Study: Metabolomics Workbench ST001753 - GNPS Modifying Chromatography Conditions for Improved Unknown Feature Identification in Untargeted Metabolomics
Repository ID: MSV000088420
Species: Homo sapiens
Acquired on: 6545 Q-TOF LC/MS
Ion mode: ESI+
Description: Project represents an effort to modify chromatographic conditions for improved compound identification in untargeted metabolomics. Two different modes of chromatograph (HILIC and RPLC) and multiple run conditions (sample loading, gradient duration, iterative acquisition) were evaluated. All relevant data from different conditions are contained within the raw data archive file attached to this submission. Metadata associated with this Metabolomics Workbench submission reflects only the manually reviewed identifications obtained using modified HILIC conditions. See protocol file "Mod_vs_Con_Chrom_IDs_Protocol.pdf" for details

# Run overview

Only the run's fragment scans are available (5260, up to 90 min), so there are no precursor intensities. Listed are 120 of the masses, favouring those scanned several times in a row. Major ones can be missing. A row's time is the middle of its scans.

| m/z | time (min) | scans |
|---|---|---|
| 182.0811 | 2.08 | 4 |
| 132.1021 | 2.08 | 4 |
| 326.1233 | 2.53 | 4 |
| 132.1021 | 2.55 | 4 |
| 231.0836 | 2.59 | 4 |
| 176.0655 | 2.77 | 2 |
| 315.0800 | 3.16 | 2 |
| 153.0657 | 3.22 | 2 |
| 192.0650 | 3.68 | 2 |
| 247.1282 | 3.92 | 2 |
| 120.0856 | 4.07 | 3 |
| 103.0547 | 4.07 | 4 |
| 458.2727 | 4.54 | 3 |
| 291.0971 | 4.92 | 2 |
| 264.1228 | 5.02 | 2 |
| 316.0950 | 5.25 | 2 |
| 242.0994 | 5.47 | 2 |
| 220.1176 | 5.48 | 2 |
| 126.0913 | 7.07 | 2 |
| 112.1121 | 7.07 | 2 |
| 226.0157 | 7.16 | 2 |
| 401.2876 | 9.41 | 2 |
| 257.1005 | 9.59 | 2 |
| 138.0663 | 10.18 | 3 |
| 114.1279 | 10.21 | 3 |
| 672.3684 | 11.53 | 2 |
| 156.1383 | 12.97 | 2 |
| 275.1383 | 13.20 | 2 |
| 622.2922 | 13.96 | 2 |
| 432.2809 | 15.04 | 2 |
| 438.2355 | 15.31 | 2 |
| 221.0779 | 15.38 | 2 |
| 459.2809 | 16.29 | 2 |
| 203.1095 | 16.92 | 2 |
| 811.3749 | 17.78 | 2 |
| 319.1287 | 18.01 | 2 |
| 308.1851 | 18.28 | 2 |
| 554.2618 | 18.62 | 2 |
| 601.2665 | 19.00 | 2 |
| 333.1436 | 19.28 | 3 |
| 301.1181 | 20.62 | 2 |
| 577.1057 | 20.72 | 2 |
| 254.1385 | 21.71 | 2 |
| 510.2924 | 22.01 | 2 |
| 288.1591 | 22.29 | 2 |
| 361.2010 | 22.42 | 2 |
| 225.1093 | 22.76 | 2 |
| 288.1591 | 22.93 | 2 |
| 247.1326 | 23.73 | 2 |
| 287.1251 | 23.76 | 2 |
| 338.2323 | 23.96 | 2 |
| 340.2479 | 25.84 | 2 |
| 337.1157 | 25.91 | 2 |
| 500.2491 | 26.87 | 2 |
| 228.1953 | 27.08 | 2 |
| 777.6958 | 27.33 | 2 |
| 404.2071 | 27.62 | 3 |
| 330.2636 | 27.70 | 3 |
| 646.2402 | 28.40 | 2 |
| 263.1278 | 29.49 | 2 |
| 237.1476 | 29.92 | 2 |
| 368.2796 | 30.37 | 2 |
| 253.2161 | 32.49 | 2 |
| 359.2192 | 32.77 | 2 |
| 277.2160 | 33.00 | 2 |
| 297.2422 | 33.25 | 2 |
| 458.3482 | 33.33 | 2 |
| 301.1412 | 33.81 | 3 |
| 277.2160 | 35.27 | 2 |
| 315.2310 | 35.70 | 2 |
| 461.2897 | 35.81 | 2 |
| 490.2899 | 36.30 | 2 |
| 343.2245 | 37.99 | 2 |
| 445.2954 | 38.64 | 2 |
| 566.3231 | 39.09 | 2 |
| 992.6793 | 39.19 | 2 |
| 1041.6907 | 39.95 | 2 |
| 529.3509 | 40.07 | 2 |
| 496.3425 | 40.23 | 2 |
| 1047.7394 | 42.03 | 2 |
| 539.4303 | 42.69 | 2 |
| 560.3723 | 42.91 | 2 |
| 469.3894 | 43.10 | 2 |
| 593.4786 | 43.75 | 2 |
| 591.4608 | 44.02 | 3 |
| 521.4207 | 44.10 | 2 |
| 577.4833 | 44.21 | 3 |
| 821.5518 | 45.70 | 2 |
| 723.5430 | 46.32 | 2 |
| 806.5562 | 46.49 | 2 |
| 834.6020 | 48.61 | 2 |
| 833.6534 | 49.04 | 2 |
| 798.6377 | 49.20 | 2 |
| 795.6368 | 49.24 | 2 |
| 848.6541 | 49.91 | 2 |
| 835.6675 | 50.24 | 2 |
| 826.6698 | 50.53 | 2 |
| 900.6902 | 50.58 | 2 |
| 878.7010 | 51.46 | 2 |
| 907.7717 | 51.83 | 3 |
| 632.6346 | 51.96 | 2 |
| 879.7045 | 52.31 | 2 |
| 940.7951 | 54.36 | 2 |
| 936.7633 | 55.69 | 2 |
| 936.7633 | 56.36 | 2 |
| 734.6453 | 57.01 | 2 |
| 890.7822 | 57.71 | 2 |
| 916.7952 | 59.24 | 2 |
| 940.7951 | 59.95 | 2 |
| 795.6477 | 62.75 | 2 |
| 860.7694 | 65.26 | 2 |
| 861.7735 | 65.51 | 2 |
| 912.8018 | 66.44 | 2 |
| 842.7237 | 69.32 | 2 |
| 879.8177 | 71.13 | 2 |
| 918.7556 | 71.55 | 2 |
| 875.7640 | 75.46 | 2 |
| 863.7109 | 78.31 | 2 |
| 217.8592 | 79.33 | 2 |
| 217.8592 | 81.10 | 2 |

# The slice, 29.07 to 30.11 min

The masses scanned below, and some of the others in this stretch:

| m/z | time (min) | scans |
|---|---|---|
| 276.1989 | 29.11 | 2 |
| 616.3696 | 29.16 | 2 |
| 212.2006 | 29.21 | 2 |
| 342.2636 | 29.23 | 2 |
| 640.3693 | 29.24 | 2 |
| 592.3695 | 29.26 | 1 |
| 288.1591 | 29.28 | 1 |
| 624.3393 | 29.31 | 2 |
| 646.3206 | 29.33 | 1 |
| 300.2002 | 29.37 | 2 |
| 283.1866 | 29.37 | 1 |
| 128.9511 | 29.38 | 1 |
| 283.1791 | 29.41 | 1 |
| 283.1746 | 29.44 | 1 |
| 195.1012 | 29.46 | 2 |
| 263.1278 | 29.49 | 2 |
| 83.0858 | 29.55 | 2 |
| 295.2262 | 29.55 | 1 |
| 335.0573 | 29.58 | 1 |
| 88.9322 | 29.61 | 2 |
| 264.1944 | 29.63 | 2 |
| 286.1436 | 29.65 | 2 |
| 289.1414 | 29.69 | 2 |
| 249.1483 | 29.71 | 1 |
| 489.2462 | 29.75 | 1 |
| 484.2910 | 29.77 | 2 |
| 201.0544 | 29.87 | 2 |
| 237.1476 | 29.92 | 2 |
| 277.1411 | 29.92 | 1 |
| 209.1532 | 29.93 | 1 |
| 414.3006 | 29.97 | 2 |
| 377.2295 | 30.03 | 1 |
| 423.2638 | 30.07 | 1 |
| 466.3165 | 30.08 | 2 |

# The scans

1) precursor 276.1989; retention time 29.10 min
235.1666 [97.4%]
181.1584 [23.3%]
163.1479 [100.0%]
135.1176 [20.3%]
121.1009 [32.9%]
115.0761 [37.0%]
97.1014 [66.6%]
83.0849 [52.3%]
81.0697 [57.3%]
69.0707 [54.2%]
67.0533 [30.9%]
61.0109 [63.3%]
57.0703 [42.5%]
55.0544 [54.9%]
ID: Small ions: 97.1014 C7H13+, 83.0849 C6H11+, 67.0533 C5H7+, 57.0703 C4H9+, 55.0544 C4H7+.

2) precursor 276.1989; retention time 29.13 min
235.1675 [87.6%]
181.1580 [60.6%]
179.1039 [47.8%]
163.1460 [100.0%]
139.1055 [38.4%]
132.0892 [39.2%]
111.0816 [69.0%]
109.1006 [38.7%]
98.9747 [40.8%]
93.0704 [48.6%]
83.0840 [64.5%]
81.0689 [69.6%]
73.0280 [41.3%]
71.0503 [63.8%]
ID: Small ions: 73.0280 C3H5O2+.

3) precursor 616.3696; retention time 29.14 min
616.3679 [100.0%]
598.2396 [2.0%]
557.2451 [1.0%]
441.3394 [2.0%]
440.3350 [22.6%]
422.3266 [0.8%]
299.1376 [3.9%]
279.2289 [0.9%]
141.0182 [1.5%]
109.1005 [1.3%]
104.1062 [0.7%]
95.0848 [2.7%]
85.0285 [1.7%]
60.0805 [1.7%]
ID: Neutral losses: C6H8O6 to 440.3350. Small ions: 141.0182 C6H5O4+, 109.1005 C8H13+, 95.0848 C7H11+, 85.0285 C4H5O2+, 60.0805 C3H10N+.

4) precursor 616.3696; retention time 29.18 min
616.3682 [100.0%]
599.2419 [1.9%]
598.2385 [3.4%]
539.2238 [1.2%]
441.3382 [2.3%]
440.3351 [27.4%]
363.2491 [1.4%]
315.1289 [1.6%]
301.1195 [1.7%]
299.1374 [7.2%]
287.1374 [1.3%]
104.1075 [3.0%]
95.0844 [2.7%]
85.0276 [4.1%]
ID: Neutral losses: C6H8O6 to 440.3351. Small ions: 104.1075 C5H14NO+, 85.0276 C4H5O2+.

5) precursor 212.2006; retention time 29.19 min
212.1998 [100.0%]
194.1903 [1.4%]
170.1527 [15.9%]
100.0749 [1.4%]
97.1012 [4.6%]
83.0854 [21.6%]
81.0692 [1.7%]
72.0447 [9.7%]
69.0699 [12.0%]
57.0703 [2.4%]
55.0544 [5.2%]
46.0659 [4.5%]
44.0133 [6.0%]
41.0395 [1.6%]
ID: Likely N-Ethyl-4-menthane-3-carboxamide, CCNC(=O)C1CC(C)CCC1C(C)C (C13H25NO, [M+H]+). Estimated probability 0.80.
Structure candidates for C13H25NO [M+H]+, most likely first:
N-Ethyl-4-menthane-3-carboxamide, CCNC(=O)C1CC(C)CCC1C(C)C 0.80
something else 0.20
Peak formulas, by exact mass:
m/z 212.1998 precursor
m/z 194.1903 C13H24N+ (H2O lost)
m/z 170.1527 C10H20NO+ (C3H6 lost)
m/z 100.0749 C5H10NO+
m/z 97.1012 C7H13+
m/z 83.0854 C6H11+
m/z 81.0692 C6H9+
m/z 72.0447 C3H6NO+
m/z 69.0699 C5H9+
m/z 57.0703 C4H9+
m/z 55.0544 C4H7+
m/z 46.0659 C2H8N+
m/z 44.0133 CH2NO+
m/z 41.0395 C3H5+

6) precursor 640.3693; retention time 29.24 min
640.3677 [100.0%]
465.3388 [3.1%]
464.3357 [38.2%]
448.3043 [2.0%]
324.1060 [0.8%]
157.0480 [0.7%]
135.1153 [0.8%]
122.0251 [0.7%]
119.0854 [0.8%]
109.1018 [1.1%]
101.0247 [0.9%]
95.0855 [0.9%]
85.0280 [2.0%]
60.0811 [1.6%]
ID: Tentative formulas, best first: C33H54NO11+ 0.64. If C33H54NO11+: assigned ions: 464.3357 C27H46NO5+, 448.3043 C26H42NO5+, 85.0280 C4H5O2+. Neutral losses: C6H8O6 to 464.3357.

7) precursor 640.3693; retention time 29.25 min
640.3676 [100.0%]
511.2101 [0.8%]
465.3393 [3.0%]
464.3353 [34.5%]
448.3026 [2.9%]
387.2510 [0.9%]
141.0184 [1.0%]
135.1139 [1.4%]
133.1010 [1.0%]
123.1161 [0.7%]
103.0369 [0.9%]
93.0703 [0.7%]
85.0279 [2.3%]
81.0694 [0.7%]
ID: Tentative formulas, best first: C33H54NO11+ 0.64. If C33H54NO11+: peaks explained: 464.3353 C27H46NO5+, 85.0279 C4H5O2+. Neutral losses: C6H8O6 to 464.3353.

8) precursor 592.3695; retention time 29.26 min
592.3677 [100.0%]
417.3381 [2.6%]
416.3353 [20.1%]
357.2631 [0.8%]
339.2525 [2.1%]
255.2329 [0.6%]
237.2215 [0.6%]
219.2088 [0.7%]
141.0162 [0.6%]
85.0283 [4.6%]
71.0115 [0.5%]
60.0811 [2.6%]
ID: Neutral losses: C6H8O6 to 416.3353. Small ions: 85.0283 C4H5O2+, 60.0811 C3H10N+. Often a marker: 85.0283 (the acylcarnitine marker); isomers are possible.

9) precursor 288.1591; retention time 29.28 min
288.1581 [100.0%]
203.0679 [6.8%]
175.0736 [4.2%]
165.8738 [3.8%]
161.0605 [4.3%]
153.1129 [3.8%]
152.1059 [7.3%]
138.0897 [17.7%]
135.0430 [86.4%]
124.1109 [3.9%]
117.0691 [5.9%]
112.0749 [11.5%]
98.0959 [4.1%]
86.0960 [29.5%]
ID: [M+H]+, C17H21NO3, O=C(C=CCCc1ccc2c(c1)OCO2)N1CCCCC1, Piperanine [level 2].
Peak formulas, by exact mass:
m/z 288.1581 precursor
m/z 152.1059 C9H14NO+
m/z 135.0430 C8H7O2+ methylenedioxybenzyl or methoxybenzoyl
m/z 124.1109 C8H14N+
m/z 117.0691 C9H9+
m/z 112.0749 C6H10NO+
m/z 98.0959 C6H12N+
m/z 86.0960 C5H12N+

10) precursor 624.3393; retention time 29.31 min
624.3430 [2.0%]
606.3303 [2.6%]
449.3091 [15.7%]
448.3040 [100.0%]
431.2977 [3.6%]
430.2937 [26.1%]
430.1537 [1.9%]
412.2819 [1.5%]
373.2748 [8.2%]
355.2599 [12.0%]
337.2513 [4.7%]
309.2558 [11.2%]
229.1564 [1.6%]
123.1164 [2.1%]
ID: Likely formula C32H49NO11 ([M+H]+, ion C32H50NO11+). Estimated probability 0.92.
Structure candidates for C32H49NO11 [M+H]+, most likely first:
CC(CCC(=O)NCC(=O)O)C1CCC2C3CCC4CC(OC(=O)C(O)C(O)C(O)C(O)C=O)CCC4(C)C3CC(=O)C12C (in silico) 0.12
CC(CCC(=O)NCC(=O)O)C1CCC2C3CCC4CC(OC5OC(C(=O)O)C(O)C(O)C5O)CCC4(C)C3CC(=O)C12C (in silico) 0.03
something else 0.85
Peak formulas, by exact mass:
m/z 624.3430 precursor
m/z 448.3040 C26H42NO5+
m/z 430.2937 C26H40NO4+
m/z 337.2513 C24H33O+
m/z 309.2558 C23H33+

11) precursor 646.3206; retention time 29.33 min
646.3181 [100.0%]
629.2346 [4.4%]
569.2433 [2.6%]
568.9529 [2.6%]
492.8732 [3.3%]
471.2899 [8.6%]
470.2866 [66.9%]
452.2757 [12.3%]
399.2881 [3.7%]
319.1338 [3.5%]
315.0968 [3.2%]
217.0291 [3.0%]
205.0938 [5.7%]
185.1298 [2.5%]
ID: Comes out with scan 10, and together they fit one molecule, C32H49NO11, as [M+H]+ there and [M+Na]+ here. So this ion is probably C32H49NNaO11+.
Peak formulas, by exact mass:
m/z 646.3181 precursor
m/z 470.2866 C26H41NNaO5+
m/z 452.2757 C26H39NNaO4+
m/z 399.2881 C26H39O3+
m/z 319.1338 C21H19O3+

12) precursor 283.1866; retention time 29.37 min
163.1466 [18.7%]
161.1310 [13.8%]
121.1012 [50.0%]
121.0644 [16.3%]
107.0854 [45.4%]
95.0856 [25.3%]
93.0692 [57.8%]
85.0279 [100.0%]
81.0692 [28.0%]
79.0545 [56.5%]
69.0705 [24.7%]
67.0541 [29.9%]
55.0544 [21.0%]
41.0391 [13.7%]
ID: Small ions: 81.0692 C6H9+, 79.0545 C6H7+, 69.0705 C5H9+, 67.0541 C5H7+, 55.0544 C4H7+, 41.0391 C3H5+.

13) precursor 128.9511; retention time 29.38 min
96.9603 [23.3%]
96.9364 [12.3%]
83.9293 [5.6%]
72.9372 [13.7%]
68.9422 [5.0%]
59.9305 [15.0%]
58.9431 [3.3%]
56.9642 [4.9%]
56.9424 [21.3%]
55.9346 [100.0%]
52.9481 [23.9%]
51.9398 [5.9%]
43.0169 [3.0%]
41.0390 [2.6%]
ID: Reads as inorganic or metal-containing ion. Estimated probability 0.80.

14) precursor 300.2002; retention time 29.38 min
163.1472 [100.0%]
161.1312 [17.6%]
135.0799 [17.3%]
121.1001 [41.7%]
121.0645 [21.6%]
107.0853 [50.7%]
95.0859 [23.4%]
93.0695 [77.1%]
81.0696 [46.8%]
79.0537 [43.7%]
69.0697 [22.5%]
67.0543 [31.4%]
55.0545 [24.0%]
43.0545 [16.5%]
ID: The ion is C16H30NO2S+. Estimated probability 0.93.
Peak formulas, by exact mass:
m/z 163.1472 C12H19+
m/z 161.1312 C12H17+
m/z 135.0799 C9H11O+
m/z 121.1001 C9H13+
m/z 121.0645 C8H9O+
m/z 107.0853 C8H11+
m/z 95.0859 C7H11+
m/z 93.0695 C7H9+
m/z 81.0696 C6H9+
m/z 79.0537 C6H7+
m/z 69.0697 C5H9+
m/z 67.0543 C5H7+
m/z 55.0545 C4H7+
m/z 43.0545 C3H7+

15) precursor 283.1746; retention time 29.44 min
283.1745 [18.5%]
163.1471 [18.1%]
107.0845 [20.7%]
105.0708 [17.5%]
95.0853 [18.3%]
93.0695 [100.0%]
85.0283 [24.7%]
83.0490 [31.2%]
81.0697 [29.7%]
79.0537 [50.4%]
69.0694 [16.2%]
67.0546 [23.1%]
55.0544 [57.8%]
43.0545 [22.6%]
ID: Likely Hexaethylene glycol, OCCOCCOCCOCCOCCOCCO (C12H26O7, [M+H]+). A better scan would help confirm this. Estimated probability 0.84.
Structure candidates for C12H26O7 [M+H]+, most likely first:
Hexaethylene glycol, OCCOCCOCCOCCOCCOCCO 0.84
something else 0.16
Peak formulas, by exact mass:
m/z 283.1745 precursor
m/z 107.0845 C8H11+
m/z 95.0853 C7H11+
m/z 93.0695 C7H9+
m/z 85.0283 C4H5O2+
m/z 83.0490 C5H7O+
m/z 81.0697 C6H9+
m/z 79.0537 C6H7+
m/z 69.0694 C5H9+
m/z 67.0546 C5H7+
m/z 55.0544 C4H7+
m/z 43.0545 C3H7+

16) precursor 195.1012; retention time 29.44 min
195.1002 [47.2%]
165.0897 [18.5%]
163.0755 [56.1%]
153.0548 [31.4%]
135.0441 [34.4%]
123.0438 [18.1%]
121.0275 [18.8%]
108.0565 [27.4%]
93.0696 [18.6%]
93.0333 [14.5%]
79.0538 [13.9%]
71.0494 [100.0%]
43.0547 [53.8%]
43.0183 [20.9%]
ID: The ion is C11H15O3+. Estimated probability 0.99.
Peak formulas, by exact mass:
m/z 195.1002 precursor
m/z 165.0897 C10H13O2+ (CH2O lost)
m/z 163.0755 C10H11O2+ (CH4O lost)
m/z 153.0548 C8H9O3+ (C3H6 lost)
m/z 135.0441 C8H7O2+ (C3H8O lost)
m/z 123.0438 C7H7O2+ (C4H8O lost)
m/z 121.0275 C7H5O2+ (C4H10O lost)
m/z 108.0565 C7H8O+•
m/z 93.0696 C7H9+
m/z 93.0333 C6H5O+
m/z 79.0538 C6H7+
m/z 71.0494 C4H7O+
m/z 43.0547 C3H7+
m/z 43.0183 C2H3O+

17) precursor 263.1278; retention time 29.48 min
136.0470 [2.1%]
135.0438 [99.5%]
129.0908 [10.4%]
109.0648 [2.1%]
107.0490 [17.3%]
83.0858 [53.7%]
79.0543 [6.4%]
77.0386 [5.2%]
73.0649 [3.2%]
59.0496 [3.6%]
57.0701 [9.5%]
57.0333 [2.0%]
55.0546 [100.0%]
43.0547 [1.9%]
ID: The ion is C15H19O4+. Estimated probability 1.00.
Peak formulas, by exact mass:
m/z 135.0438 C8H7O2+
m/z 129.0908 C7H13O2+
m/z 107.0490 C7H7O+
m/z 83.0858 C6H11+
m/z 79.0543 C6H7+
m/z 77.0386 C6H5+
m/z 57.0701 C4H9+
m/z 55.0546 C4H7+

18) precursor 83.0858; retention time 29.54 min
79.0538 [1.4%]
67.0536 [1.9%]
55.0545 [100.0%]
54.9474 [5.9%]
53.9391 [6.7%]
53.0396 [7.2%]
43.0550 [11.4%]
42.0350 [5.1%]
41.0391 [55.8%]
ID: The ion is C6H11+. Estimated probability 0.94.
Peak formulas, by exact mass:
m/z 55.0545 C4H7+ (C2H4 lost)
m/z 43.0550 C3H7+ (C3H4 lost)
m/z 41.0391 C3H5+ (C3H6 lost)

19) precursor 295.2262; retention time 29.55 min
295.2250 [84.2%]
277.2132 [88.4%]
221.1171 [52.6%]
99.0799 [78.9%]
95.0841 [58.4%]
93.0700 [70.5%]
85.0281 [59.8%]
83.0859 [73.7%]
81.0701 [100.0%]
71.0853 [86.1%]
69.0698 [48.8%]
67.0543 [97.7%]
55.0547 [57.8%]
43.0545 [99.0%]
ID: The ion is C18H31O3+. Estimated probability 1.00.
Peak formulas, by exact mass:
m/z 295.2250 precursor
m/z 99.0799 C6H11O+
m/z 93.0700 C7H9+
m/z 85.0281 C4H5O2+
m/z 83.0859 C6H11+
m/z 81.0701 C6H9+
m/z 71.0853 C5H11+
m/z 69.0698 C5H9+
m/z 67.0543 C5H7+
m/z 55.0547 C4H7+
m/z 43.0545 C3H7+

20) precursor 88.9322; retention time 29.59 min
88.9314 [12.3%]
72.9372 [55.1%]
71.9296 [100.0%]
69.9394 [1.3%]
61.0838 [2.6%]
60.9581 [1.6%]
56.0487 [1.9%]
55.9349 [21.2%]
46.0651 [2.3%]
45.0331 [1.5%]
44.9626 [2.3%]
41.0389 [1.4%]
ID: Reads as inorganic or metal-containing ion. Estimated probability 0.80.

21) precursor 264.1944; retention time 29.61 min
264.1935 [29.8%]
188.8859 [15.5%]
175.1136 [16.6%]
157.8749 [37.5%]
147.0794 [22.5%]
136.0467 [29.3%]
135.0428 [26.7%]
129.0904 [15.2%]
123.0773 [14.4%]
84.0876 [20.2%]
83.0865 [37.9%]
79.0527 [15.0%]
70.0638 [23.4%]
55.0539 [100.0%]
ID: Small ions: 55.0539 C4H7+.

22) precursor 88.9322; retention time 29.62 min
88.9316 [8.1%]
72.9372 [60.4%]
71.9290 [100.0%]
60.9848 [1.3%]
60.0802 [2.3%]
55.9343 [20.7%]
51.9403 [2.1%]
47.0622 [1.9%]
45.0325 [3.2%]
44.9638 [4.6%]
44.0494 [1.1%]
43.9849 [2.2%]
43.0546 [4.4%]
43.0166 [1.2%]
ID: Reads as inorganic or metal-containing ion. Estimated probability 0.80.

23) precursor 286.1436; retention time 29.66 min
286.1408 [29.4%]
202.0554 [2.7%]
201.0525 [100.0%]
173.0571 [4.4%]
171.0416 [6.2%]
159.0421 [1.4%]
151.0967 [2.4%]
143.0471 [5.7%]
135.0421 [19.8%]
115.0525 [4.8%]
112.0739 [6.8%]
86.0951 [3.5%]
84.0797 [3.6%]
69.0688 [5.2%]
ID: The ion is C17H20NO3+. A better scan would help confirm this. Much of the strong signal is not assigned to this ion.

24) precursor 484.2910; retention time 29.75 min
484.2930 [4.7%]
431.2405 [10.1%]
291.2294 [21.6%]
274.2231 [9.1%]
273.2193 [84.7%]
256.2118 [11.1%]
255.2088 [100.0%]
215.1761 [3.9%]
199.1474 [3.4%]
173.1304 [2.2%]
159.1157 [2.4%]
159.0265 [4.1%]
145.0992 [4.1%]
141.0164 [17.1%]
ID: Tentative composition C25H42NO8+. The call may need more than this one scan.

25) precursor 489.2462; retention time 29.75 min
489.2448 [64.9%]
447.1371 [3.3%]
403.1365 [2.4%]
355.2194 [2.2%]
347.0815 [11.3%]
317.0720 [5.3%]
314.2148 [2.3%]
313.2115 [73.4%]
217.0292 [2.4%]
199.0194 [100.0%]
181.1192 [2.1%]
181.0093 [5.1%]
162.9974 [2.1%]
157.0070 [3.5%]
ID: The ion is C25H38NaO8+. Another ion of the same compound would help confirm this.

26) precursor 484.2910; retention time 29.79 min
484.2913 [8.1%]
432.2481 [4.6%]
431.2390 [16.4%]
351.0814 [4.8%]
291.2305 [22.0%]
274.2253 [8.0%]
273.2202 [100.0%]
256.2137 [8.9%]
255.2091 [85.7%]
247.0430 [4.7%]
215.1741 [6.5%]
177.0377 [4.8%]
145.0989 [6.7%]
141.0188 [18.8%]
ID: Likely Androsterone glucuronide, CC12CCC3C(CCC4CC(OC5OC(C(=O)O)C(O)C(O)C5O)CCC43C)C1CCC2=O or a close isomer (C25H38O8, [M+NH4]+). Estimated probability 0.72.
Peak formulas, by exact mass:
m/z 484.2913 precursor
m/z 291.2305 C19H31O2+
m/z 273.2202 C19H29O+
m/z 255.2091 C19H27+
m/z 141.0188 C6H5O4+

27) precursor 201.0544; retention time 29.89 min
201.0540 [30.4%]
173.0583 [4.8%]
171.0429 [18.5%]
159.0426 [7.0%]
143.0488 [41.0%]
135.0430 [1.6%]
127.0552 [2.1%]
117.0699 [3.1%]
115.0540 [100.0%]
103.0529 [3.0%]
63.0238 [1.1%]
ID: The ion is C12H9O3+. Estimated probability 1.00. Likely class: Benzodioxoles.
Peak formulas, by exact mass:
m/z 201.0540 precursor
m/z 171.0429 C11H7O2+ (CH2O lost)
m/z 143.0488 C10H7O+ (C2H2O2 lost)
m/z 115.0540 C9H7+ (C3H2O3 lost)

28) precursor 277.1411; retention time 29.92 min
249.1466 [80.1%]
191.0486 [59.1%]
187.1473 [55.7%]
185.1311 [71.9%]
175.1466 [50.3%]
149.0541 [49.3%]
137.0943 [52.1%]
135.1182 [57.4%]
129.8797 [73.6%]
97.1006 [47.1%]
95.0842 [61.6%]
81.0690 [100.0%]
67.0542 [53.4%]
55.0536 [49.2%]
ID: Tentative composition C14H22NaO4+. Estimated probability 0.66.
Structure candidates for C14H22O4 [M+Na]+, most likely first:
C=C1C(=O)OC(CCCCCCCC)C1C(=O)O 0.07
[(2Z)-6-acetyloxy-2,6-dimethylocta-2,7-dienyl] acetate, C=CC(C)(CCC=C(C)COC(C)=O)OC(C)=O 0.04
something else 0.89
Peak formulas, by exact mass:
m/z 249.1466 C13H22NaO3+ (CO lost)
m/z 185.1311 C14H17+
m/z 137.0943 C7H14NaO+
m/z 97.1006 C7H13+
m/z 81.0690 C6H9+
m/z 67.0542 C5H7+
m/z 55.0536 C4H7+

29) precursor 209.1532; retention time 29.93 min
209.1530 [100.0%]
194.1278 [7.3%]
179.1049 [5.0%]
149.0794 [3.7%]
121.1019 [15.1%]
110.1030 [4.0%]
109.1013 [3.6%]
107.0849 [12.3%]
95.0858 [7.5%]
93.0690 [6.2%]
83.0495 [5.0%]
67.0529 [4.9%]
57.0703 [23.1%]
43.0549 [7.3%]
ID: The ion is C13H21O2+. Estimated probability 0.99.
Peak formulas, by exact mass:
m/z 209.1530 precursor
m/z 121.1019 C9H13+ (C4H8O2 lost)
m/z 109.1013 C8H13+
m/z 107.0849 C8H11+
m/z 95.0858 C7H11+
m/z 93.0690 C7H9+
m/z 83.0495 C5H7O+
m/z 57.0703 C4H9+
m/z 43.0549 C3H7+

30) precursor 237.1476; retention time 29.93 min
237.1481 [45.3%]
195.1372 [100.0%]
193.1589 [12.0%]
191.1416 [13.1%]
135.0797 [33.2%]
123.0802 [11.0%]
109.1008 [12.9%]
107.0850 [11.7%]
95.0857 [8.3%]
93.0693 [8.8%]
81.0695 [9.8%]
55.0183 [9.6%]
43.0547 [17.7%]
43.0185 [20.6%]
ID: The ion is C14H21O3+. Estimated probability 1.00.
Structure candidates for C14H22O4 [M+H-H2O]+, most likely first:
CCCCCc1oc(C(O)CC(=O)O)c(C)c1C (in silico) 0.13
CCCCCc1oc(CCC(=O)O)c(CO)c1C (in silico) 0.03
something else 0.84
Peak formulas, by exact mass:
m/z 237.1481 precursor
m/z 195.1372 C12H19O2+ (C2H2O lost)
m/z 193.1589 C13H21O+ (CO2 lost)
m/z 135.0797 C9H11O+
m/z 123.0802 C8H11O+
m/z 109.1008 C8H13+
m/z 107.0850 C8H11+
m/z 95.0857 C7H11+
m/z 93.0693 C7H9+
m/z 81.0695 C6H9+
m/z 55.0183 C3H3O+
m/z 43.0547 C3H7+
m/z 43.0185 C2H3O+

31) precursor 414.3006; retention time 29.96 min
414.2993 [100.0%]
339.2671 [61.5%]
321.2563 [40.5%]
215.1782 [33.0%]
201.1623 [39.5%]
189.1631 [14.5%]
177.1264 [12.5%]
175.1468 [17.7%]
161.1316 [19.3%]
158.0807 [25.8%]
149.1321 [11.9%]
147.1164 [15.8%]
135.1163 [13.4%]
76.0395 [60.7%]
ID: The ion is C26H40NO3+. Estimated probability 1.00.
Peak formulas, by exact mass:
m/z 414.2993 precursor
m/z 339.2671 C24H35O+ (C2H5NO2 lost)
m/z 321.2563 C24H33+ (C2H7NO3 lost)
m/z 215.1782 C16H23+
m/z 189.1631 C14H21+
m/z 177.1264 C12H17O+
m/z 175.1468 C13H19+
m/z 161.1316 C12H17+
m/z 158.0807 C7H12NO3+
m/z 149.1321 C11H17+
m/z 147.1164 C11H15+
m/z 135.1163 C10H15+
m/z 76.0395 C2H6NO2+

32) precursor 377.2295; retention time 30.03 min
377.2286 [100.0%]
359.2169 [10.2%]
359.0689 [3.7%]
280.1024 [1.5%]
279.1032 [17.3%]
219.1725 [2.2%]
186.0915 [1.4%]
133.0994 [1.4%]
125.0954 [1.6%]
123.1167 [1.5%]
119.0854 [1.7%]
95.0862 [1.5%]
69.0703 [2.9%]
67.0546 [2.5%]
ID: Tentative composition C20H34NaO5+.

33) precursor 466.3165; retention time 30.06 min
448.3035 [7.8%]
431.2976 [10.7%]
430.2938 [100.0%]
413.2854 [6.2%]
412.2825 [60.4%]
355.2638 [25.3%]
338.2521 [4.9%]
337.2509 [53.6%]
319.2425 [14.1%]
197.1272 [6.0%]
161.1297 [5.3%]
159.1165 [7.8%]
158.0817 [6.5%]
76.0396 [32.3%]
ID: Tentatively glycohyocholic acid, CC(CCC(=O)NCC(=O)O)C1CCC2C3C(O)C(O)C4CC(O)CCC4(C)C3CCC12C (C26H43NO6, [M+H]+). Estimated probability 0.65.
Structure candidates for C26H43NO6 [M+H]+, most likely first:
glycohyocholic acid, CC(CCC(=O)NCC(=O)O)C1CCC2C3C(O)C(O)C4CC(O)CCC4(C)C3CCC12C 0.65
something else 0.35
Peak formulas, by exact mass:
m/z 448.3035 C26H42NO5+ (H2O lost)
m/z 430.2938 C26H40NO4+ (2 H2O lost)
m/z 412.2825 C26H38NO3+ (3 H2O lost)
m/z 355.2638 C24H35O2+
m/z 337.2509 C24H33O+
m/z 319.2425 C24H31+
m/z 159.1165 C12H15+
m/z 158.0817 C7H12NO3+
m/z 76.0396 C2H6NO2+

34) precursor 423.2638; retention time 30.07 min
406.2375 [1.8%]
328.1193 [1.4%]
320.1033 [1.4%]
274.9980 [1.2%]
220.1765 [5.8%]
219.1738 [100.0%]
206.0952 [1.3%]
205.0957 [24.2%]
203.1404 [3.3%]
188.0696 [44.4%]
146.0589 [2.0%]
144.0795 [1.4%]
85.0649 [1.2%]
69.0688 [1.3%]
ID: Likely CC(C)(C)c1cc(CNC(Cc2c[nH]c3ccccc23)C(=O)O)cc(C(C)(C)C)c1O (C26H34N2O3, [M+H]+). Estimated probability 0.74.
Structure candidates for C26H34N2O3 [M+H]+, most likely first:
CC(C)(C)c1cc(CNC(Cc2c[nH]c3ccccc23)C(=O)O)cc(C(C)(C)C)c1O 0.74
something else 0.26
Peak formulas, by exact mass:
m/z 219.1738 C15H23O+
m/z 205.0957 C11H13N2O2+
m/z 188.0696 C11H10NO2+

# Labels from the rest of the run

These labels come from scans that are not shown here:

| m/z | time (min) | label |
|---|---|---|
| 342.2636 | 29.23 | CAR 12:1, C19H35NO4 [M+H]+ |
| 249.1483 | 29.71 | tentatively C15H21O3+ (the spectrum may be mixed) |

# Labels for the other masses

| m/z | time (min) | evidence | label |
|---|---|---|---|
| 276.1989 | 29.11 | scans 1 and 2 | unlabelled |
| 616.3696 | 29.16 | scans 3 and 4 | unlabelled |
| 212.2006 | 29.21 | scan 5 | likely N-Ethyl-4-menthane-3-carboxamide, C13H25NO [M+H]+ |
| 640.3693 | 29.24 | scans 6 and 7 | unlabelled |
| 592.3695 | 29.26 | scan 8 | unlabelled |
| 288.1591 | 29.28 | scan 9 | putatively Piperanine, C17H21NO3 [M+H]+ |
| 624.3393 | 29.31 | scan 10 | probably C32H49NO11 [M+H]+ |
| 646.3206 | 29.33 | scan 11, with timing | probably [M+Na]+ of the molecule that gives 624.3393 (C32H49NO11) |
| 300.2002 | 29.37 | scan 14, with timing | C16H30NO2S+, though it may just be [M+NH4]+ of the molecule that gives 283.1746 (likely Hexaethylene glycol), usually a lab contaminant |
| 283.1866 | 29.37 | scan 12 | unlabelled |
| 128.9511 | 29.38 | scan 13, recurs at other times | probably an inorganic or metal-containing ion (perhaps background, or a peak's tail) |
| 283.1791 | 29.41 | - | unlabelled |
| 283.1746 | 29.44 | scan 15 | likely Hexaethylene glycol, C12H26O7 [M+H]+, usually a lab contaminant |
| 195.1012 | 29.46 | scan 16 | C11H15O3+ |
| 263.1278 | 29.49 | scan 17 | C15H19O4+ |
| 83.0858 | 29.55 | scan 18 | C6H11+ |
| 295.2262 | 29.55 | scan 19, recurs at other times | C18H31O3+ (perhaps background, or a peak's tail) |
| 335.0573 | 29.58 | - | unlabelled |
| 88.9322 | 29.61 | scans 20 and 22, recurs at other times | probably an inorganic or metal-containing ion (perhaps background, or a peak's tail) |
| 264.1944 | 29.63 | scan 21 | unlabelled |
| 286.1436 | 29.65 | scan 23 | probably C17H20NO3+ (the spectrum may be mixed) |
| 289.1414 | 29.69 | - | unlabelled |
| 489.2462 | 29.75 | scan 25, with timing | probably [M+Na]+ of the molecule that gives 484.2910 (likely Androsterone glucuronide or an isomer) |
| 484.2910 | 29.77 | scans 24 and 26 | likely Androsterone glucuronide or an isomer, C25H38O8 [M+NH4]+ |
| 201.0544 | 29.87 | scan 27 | C12H9O3+ |
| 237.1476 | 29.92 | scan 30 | C14H21O3+ |
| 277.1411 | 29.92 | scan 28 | tentatively C14H22NaO4+ |
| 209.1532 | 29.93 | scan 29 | C13H21O2+ |
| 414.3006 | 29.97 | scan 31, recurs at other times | C26H40NO3+ (perhaps background, or a peak's tail) |
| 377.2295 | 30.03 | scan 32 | tentatively C20H34NaO5+ |
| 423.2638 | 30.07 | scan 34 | likely CC(C)(C)c1cc(CNC(Cc2c[nH]c3ccccc23)C(=O)O)cc(C(C)(C)C)c1O, C26H34N2O3 [M+H]+ |
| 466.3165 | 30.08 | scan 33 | tentatively glycohyocholic acid, C26H43NO6 [M+H]+ |

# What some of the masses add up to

- At 29.31 min, 2 masses probably come from one molecule, C32H49NO11: 624.3393 [M+H]+ and 646.3206 [M+Na]+.
- At 29.77 min, 2 masses probably come from one molecule, likely Androsterone glucuronide or an isomer (C25H38O8): 484.2910 [M+NH4]+ and 489.2462 [M+Na]+.